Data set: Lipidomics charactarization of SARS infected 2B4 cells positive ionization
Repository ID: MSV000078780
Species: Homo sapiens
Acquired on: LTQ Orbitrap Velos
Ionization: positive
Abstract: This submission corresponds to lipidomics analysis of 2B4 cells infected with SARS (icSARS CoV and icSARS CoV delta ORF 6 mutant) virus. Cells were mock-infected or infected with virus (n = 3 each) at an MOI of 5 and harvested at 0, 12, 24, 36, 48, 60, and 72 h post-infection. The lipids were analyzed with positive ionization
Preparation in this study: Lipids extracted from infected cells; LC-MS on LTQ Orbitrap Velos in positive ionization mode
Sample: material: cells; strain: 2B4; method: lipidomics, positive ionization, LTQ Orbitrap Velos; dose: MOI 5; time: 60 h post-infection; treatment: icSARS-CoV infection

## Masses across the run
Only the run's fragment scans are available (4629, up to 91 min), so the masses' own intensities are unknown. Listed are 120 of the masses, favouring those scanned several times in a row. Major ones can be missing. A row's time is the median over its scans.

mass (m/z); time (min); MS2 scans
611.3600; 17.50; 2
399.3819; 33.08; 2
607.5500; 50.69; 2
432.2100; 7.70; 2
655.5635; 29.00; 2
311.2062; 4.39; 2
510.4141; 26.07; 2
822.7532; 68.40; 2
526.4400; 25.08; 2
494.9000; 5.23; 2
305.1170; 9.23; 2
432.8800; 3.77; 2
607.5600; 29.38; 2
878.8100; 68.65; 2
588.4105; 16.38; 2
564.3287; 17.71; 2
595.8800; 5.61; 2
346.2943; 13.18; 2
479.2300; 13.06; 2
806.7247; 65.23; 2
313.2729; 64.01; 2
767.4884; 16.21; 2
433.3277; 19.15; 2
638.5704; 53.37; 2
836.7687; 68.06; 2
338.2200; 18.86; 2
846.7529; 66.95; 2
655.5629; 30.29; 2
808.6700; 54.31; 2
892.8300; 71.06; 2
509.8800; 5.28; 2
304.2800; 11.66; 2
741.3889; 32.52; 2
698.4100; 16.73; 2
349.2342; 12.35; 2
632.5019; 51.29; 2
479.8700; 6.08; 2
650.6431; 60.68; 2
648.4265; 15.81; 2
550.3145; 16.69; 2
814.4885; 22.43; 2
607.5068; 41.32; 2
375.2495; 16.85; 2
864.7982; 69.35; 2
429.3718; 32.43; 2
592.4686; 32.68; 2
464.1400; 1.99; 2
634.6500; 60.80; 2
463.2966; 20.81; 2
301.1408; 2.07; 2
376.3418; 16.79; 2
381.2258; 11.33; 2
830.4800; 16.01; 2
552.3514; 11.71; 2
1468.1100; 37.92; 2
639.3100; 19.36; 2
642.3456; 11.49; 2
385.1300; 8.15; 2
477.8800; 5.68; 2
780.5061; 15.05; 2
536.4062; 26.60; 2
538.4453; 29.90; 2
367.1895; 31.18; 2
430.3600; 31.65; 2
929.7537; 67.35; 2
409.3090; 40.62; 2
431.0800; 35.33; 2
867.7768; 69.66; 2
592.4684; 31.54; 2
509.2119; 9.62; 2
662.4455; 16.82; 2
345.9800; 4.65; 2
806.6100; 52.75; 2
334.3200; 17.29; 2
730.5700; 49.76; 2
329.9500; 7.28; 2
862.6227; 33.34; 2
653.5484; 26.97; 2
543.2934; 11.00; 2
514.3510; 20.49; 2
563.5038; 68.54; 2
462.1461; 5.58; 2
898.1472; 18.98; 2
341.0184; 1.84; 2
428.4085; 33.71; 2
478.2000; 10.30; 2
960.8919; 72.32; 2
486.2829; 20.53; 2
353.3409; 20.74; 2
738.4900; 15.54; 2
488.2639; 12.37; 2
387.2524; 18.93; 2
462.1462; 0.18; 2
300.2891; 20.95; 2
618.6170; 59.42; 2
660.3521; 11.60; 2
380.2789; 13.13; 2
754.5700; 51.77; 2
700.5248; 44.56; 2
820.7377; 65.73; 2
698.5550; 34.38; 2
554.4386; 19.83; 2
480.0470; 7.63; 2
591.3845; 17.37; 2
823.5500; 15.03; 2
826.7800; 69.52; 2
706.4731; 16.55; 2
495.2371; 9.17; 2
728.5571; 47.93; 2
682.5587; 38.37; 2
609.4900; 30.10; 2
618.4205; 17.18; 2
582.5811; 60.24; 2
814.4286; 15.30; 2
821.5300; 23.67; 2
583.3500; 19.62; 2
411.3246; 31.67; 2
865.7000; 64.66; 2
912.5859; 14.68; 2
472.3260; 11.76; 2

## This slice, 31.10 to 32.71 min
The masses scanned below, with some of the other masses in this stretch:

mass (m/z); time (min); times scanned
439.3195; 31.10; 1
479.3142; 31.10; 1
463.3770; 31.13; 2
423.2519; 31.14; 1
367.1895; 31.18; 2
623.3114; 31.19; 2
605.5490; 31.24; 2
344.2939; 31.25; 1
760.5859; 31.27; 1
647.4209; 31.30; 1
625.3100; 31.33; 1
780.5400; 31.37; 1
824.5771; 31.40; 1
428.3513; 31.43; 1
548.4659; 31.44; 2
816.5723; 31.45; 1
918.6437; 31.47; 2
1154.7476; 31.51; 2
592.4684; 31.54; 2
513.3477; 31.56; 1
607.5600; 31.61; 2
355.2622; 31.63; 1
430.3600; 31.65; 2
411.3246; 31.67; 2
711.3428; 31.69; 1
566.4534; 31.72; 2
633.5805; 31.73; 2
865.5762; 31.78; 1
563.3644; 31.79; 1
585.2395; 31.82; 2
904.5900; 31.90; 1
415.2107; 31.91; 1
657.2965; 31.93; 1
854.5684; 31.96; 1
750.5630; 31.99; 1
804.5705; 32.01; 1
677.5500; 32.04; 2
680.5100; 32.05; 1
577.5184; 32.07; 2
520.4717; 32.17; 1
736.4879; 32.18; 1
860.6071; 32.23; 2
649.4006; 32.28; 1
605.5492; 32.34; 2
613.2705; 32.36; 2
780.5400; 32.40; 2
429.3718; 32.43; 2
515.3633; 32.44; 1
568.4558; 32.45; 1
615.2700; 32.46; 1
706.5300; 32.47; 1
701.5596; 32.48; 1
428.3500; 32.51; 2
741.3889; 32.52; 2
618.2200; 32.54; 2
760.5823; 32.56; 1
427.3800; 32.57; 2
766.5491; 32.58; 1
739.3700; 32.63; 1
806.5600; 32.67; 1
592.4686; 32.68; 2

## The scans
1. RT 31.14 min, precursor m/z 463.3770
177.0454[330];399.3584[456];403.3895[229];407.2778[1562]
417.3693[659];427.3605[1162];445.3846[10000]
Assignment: Composition C29H51O4+; not identified further. A better scan would help confirm this. Some main peaks are unassigned, so the spectrum may be mixed.

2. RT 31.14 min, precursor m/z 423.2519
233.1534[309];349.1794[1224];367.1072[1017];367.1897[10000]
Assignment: Losses from the precursor: C4H8 to 367.1897. Candidate ion formulas, none certain: C27H35O4+, score 0.82. If C27H35O4+: peaks explained: 367.1897 C23H27O4+, 349.1794 C23H25O3+.

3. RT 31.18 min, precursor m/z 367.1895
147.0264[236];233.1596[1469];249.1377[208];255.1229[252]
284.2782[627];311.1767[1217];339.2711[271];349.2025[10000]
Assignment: Composition C23H27O4+; not identified further. A better scan would help confirm this. Some main peaks are unassigned, so the spectrum may be mixed.

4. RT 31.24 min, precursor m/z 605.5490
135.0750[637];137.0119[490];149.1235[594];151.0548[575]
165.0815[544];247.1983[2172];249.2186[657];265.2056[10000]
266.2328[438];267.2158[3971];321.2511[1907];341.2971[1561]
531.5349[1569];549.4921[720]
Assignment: Composition C39H73O4+; not identified further. A better scan would help confirm this. Some main peaks are unassigned, so the spectrum may be mixed.

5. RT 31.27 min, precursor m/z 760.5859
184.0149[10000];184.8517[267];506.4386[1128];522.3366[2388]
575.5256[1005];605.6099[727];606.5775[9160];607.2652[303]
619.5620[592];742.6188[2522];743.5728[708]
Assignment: Composition C42H83NO8P+; not identified further. A better scan would help confirm this.

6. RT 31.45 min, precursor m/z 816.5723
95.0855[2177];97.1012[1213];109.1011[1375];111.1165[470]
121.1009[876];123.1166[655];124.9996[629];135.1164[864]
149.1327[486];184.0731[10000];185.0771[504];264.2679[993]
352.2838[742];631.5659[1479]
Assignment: Likely formula C44H82NO10P ([M+H]+, ion C44H83NO10P+). Class: Glycerophospholipids.
Annotated peaks:
  m/z 631.5659 C41H75O4+
  m/z 352.2838 C21H38NO3+
  m/z 264.2679 C18H34N+
  m/z 184.0731 C5H15NO4P+
  m/z 149.1327 C11H17+
  m/z 135.1164 C10H15+
  m/z 124.9996 C2H6O4P+
  m/z 123.1166 C9H15+
  m/z 121.1009 C9H13+
  m/z 111.1165 C8H15+
  m/z 109.1011 C8H13+
  m/z 97.1012 C7H13+
  m/z 95.0855 C7H11+

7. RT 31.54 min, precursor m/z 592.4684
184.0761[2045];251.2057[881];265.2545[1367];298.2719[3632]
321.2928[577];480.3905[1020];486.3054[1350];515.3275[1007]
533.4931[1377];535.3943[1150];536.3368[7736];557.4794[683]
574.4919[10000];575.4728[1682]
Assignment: Composition C32H67NO6P+; not identified further. A better scan would help confirm this.

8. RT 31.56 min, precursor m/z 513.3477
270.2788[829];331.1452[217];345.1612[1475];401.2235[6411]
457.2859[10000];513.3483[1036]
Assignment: Ion formula probably C32H50O3P+.
Annotated peaks:
  m/z 513.3483 precursor
  m/z 457.2859 C28H42O3P+
  m/z 401.2235 C24H34O3P+
  m/z 345.1612 C20H26O3P+
Ranked candidates for C32H49O3P [M+H]+:
  CC(C)COp1oc2c(C(C)(C)C)cc(C(C)(C)C)cc2c2cc(C(C)(C)C)cc(C(C)(C)C)c2o1 0.12
  CCCCOp1oc2c(C(C)(C)C)cc(C(C)(C)C)cc2c2cc(C(C)(C)C)cc(C(C)(C)C)c2o1 (in silico) 0.08
  CC(C)COp1oc2c(CC(C)C)cc(CC(C)C)cc2c2cc(CC(C)C)cc(CC(C)C)c2o1 0.04
  something else 0.76

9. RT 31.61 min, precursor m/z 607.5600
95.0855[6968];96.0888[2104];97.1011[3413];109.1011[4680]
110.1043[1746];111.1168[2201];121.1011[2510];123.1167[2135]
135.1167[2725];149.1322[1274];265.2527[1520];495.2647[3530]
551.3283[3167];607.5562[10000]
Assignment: Low-mass fragments fit 149.1322 C11H17+, 135.1167 C10H15+, 123.1167 C9H15+, 121.1011 C9H13+, 111.1168 C8H15+, 109.1011 C8H13+, 97.1011 C7H13+, 95.0855 C7H11+.

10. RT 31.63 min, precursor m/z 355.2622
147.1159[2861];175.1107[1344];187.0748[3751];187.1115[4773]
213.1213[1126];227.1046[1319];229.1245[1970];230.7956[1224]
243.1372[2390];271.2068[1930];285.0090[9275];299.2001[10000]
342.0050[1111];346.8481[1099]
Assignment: Ion formula probably C24H35O2+. A better scan would help confirm this.
Annotated peaks:
  m/z 299.2001 C20H27O2+
  m/z 243.1372 C16H19O2+
  m/z 187.1115 C13H15O+
  m/z 187.0748 C12H11O2+
  m/z 175.1107 C12H15O+
  m/z 147.1159 C11H15+

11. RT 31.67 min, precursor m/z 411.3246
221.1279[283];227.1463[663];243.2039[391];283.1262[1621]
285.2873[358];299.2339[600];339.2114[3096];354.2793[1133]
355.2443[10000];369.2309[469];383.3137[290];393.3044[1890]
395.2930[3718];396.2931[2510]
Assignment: Ion formula probably C28H43O2+. A better scan would help confirm this. Some main peaks are unassigned, so the spectrum may be mixed.

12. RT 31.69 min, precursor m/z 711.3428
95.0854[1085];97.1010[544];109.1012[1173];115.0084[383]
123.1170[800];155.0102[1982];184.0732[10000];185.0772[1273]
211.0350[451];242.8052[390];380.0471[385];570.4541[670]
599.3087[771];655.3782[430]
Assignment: Low-mass fragments fit 123.1170 C9H15+, 109.1012 C8H13+, 97.1010 C7H13+, 95.0854 C7H11+.

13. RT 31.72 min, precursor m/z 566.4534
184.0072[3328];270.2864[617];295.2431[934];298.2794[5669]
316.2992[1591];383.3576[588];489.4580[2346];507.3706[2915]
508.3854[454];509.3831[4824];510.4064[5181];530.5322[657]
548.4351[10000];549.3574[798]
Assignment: Composition C30H65NO6P+; not identified further. A better scan would help confirm this.

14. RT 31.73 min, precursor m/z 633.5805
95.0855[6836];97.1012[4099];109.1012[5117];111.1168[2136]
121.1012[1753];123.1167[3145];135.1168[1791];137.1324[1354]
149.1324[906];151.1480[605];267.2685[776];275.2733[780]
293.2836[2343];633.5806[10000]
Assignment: Ion formula probably C41H77O4+.
Annotated peaks:
  m/z 633.5806 precursor
  m/z 293.2836 C20H37O+
  m/z 275.2733 C20H35+
  m/z 267.2685 C18H35O+
  m/z 151.1480 C11H19+
  m/z 149.1324 C11H17+
  m/z 137.1324 C10H17+
  m/z 135.1168 C10H15+
  m/z 123.1167 C9H15+
  m/z 121.1012 C9H13+
  m/z 111.1168 C8H15+
  m/z 109.1012 C8H13+
  m/z 97.1012 C7H13+
  m/z 95.0855 C7H11+

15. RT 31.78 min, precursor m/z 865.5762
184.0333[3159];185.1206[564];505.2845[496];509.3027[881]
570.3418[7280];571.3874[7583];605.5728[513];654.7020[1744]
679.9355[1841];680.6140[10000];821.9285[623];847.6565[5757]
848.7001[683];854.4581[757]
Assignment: Ion formula probably C45H86O13P+. Another ion of the same compound would help confirm this.

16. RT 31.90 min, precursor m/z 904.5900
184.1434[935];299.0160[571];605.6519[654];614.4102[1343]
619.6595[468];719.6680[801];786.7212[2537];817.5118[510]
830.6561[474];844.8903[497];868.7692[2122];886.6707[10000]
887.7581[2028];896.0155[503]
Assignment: Ion formula probably C47H87NO13P+. A better scan would help confirm this. Some main peaks are unassigned, so the spectrum may be mixed.

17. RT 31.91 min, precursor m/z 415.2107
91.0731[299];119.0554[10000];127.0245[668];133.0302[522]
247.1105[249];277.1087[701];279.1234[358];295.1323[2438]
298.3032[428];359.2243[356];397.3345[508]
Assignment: Ion formula probably C24H31O6+. A better scan would help confirm this.

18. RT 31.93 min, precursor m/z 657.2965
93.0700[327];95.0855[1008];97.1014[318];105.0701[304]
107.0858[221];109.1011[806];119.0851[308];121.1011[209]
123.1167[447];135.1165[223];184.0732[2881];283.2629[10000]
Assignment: Candidate ion formulas, none certain: C28H49O17+, score 0.60. The first would be C28H48O17 as [M+H]+. If C28H49O17+: fragments: 283.2629 C18H35O2+, 123.1167 C9H15+, 109.1011 C8H13+, 95.0855 C7H11+.

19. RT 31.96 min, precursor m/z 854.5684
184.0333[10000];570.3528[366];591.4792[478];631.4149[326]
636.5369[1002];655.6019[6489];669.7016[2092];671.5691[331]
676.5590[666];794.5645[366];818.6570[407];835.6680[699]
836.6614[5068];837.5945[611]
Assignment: Ion formula probably C50H81NO8P+.

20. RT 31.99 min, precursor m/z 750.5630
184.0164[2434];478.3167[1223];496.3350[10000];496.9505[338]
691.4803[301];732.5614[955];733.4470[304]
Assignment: Ion formula probably C40H81NO9P+. A better scan would help confirm this.

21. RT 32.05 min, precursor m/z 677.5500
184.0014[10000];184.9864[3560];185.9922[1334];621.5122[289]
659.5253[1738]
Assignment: Ion formula probably C43H74NaO4+. Another ion of the same compound would help confirm this. Some main peaks are unassigned, so the spectrum may be mixed.

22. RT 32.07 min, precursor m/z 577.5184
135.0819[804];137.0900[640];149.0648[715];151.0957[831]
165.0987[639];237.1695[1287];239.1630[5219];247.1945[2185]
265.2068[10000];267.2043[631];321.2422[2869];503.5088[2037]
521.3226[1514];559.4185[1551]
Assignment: Ion formula probably C37H69O4+. A better scan would help confirm this.

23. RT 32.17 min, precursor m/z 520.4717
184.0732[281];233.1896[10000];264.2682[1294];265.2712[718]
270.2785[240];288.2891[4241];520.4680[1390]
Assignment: Ion C33H62NO3+; neutral C33H61NO3, RDBE 4; structure open.
Annotated peaks:
  m/z 520.4680 precursor
  m/z 288.2891 C17H38NO2+
  m/z 264.2682 C18H34N+
  m/z 233.1896 C16H25O+

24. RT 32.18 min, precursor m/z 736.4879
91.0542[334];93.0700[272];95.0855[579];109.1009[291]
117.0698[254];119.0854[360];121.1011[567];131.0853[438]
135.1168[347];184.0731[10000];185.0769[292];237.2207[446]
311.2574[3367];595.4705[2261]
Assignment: Composition C41H71NO8P+; not identified further.
Annotated peaks:
  m/z 595.4705 C39H63O4+
  m/z 311.2574 C19H35O3+
  m/z 237.2207 C16H29O+
  m/z 184.0731 C5H15NO4P+
  m/z 131.0853 C10H11+
  m/z 121.1011 C9H13+
  m/z 95.0855 C7H11+

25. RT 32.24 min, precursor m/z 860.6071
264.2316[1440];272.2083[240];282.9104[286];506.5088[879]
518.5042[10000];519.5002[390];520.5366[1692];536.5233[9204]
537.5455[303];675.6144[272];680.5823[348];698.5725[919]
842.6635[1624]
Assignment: Composition C46H86NO13+; not identified further. A better scan would help confirm this.

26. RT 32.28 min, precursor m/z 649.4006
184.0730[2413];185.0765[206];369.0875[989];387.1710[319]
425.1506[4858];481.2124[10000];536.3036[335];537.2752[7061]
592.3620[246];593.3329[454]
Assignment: Candidate ion formulas, none certain: C40H58O5P+, score 0.38.

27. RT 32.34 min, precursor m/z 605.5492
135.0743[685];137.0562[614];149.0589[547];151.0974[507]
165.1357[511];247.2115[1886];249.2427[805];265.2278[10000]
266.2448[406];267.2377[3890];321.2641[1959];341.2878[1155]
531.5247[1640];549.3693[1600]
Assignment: Composition C39H73O4+; not identified further. A better scan would help confirm this. Some main peaks are unassigned, so the spectrum may be mixed.

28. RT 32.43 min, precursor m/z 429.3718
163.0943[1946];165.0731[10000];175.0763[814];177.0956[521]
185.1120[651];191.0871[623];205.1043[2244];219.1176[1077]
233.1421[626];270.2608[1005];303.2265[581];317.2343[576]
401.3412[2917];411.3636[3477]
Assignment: Ion formula probably C29H49O2+. Some main peaks are unassigned, so the spectrum may be mixed.

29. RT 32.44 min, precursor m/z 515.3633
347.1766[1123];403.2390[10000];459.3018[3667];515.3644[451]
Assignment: Tentatively Irgafos 38, CCOP(Oc1c(C)cc(C(C)(C)C)cc1C(C)(C)C)Oc1c(C)cc(C(C)(C)C)cc1C(C)(C)C or a related isomer (C32H51O3P, [M+H]+).
Annotated peaks:
  m/z 515.3644 precursor
  m/z 459.3018 C28H44O3P+
  m/z 403.2390 C24H36O3P+
  m/z 347.1766 C20H28O3P+
Ranked candidates for C32H51O3P [M+H]+:
  Irgafos 38, CCOP(Oc1c(C)cc(C(C)(C)C)cc1C(C)(C)C)Oc1c(C)cc(C(C)(C)C)cc1C(C)(C)C 0.21
  CCCCOP(Oc1ccc(C(C)(C)C)cc1C(C)(C)C)Oc1ccc(C(C)(C)C)cc1C(C)(C)C (in silico) 0.07
  tert-butyl bis(2,4-ditert-butylphenyl) phosphite, CC(C)(C)OP(Oc1ccc(C(C)(C)C)cc1C(C)(C)C)Oc1ccc(C(C)(C)C)cc1C(C)(C)C 0.07
  something else 0.65

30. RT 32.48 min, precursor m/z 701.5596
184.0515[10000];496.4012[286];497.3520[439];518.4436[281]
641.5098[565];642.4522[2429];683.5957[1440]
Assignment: Likely formula C39H77N2O6P ([M+H]+, ion C39H78N2O6P+).

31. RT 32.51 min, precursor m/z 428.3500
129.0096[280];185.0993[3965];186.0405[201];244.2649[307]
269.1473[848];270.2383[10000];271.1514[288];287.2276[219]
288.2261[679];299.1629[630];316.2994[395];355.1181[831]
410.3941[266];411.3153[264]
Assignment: Ion formula probably C28H46NO2+. A better scan would help confirm this. Some main peaks are unassigned, so the spectrum may be mixed.

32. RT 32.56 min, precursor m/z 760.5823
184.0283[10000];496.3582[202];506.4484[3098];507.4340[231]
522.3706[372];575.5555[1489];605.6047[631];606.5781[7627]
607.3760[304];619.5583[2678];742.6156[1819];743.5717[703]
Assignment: Likely the lipid PE 37:1 (C42H82NO8P, [M+H]+).
Annotated peaks:
  m/z 184.0283 C8H9O3P+•

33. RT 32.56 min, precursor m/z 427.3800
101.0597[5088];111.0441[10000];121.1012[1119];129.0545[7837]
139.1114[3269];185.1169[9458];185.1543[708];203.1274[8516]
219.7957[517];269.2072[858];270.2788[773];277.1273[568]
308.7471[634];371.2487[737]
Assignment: Low-mass fragments fit 139.1114 C9H15O+, 129.0545 C6H9O3+, 121.1012 C9H13+, 111.0441 C6H7O2+, 101.0597 C5H9O2+.

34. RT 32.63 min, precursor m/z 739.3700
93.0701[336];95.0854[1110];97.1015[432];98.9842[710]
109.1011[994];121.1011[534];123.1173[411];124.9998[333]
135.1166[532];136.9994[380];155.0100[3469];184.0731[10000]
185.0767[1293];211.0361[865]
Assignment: Low-mass fragments fit 135.1166 C10H15+, 121.1011 C9H13+, 109.1011 C8H13+, 95.0854 C7H11+.

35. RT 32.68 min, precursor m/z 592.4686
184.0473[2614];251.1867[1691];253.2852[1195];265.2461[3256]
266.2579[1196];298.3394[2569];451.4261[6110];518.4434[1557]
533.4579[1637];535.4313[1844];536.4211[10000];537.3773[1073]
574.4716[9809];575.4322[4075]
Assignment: Composition C32H67NO6P+; not identified further. A better scan would help confirm this.

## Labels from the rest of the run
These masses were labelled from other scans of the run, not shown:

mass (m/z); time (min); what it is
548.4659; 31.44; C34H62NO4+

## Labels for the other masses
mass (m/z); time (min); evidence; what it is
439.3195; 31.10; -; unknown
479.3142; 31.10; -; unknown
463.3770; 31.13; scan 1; probably C29H51O4+ (the spectrum may be mixed)
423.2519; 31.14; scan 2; unknown
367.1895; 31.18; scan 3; probably C23H27O4+ (the spectrum may be mixed)
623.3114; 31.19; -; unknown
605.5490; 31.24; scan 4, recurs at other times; probably C39H73O4+ (the spectrum may be mixed) (perhaps background, or a peak's tail)
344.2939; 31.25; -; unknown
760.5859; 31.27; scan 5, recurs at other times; probably C42H83NO8P+ (perhaps background, or a peak's tail)
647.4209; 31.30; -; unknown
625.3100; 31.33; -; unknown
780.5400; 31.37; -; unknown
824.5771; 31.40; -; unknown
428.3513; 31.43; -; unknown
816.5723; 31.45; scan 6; probably C44H82NO10P [M+H]+
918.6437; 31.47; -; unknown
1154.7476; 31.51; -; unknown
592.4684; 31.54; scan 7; probably C32H67NO6P+
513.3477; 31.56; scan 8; tentatively C32H50O3P+
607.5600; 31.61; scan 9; unknown
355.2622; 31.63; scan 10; tentatively C24H35O2+
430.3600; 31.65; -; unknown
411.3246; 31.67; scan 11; tentatively C28H43O2+ (the spectrum may be mixed)
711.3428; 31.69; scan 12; unknown
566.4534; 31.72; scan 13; probably C30H65NO6P+
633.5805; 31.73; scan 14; tentatively C41H77O4+
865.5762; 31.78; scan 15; tentatively C45H86O13P+
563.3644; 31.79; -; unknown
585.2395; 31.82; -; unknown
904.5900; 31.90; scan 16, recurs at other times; tentatively C47H87NO13P+ (the spectrum may be mixed) (perhaps background, or a peak's tail)
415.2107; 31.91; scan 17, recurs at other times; tentatively C24H31O6+ (perhaps background, or a peak's tail)
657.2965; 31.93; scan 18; unknown
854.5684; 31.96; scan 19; tentatively C50H81NO8P+
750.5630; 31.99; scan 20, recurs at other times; tentatively C40H81NO9P+ (perhaps background, or a peak's tail)
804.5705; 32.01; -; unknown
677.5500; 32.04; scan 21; tentatively C43H74NaO4+ (the spectrum may be mixed)
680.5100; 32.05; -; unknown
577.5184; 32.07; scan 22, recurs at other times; tentatively C37H69O4+ (perhaps background, or a peak's tail)
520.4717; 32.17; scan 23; C33H62NO3+
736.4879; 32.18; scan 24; C41H71NO8P+
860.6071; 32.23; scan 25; probably C46H86NO13+
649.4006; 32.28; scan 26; unknown
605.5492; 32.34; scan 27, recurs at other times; probably C39H73O4+ (the spectrum may be mixed) (perhaps background, or a peak's tail)
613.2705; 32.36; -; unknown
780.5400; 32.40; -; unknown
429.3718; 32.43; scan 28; tentatively C29H49O2+ (the spectrum may be mixed)
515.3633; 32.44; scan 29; tentatively Irgafos 38 or an isomer, C32H51O3P [M+H]+, usually a lab contaminant
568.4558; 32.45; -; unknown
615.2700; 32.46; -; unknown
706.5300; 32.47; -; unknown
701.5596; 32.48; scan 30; probably C39H77N2O6P [M+H]+
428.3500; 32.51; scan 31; tentatively C28H46NO2+ (the spectrum may be mixed)
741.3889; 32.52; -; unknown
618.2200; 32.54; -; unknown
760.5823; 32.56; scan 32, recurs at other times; likely PE 37:1, C42H82NO8P [M+H]+ (perhaps background, or a peak's tail)
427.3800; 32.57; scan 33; unknown
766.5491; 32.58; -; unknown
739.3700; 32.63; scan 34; unknown
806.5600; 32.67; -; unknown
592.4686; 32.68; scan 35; probably C32H67NO6P+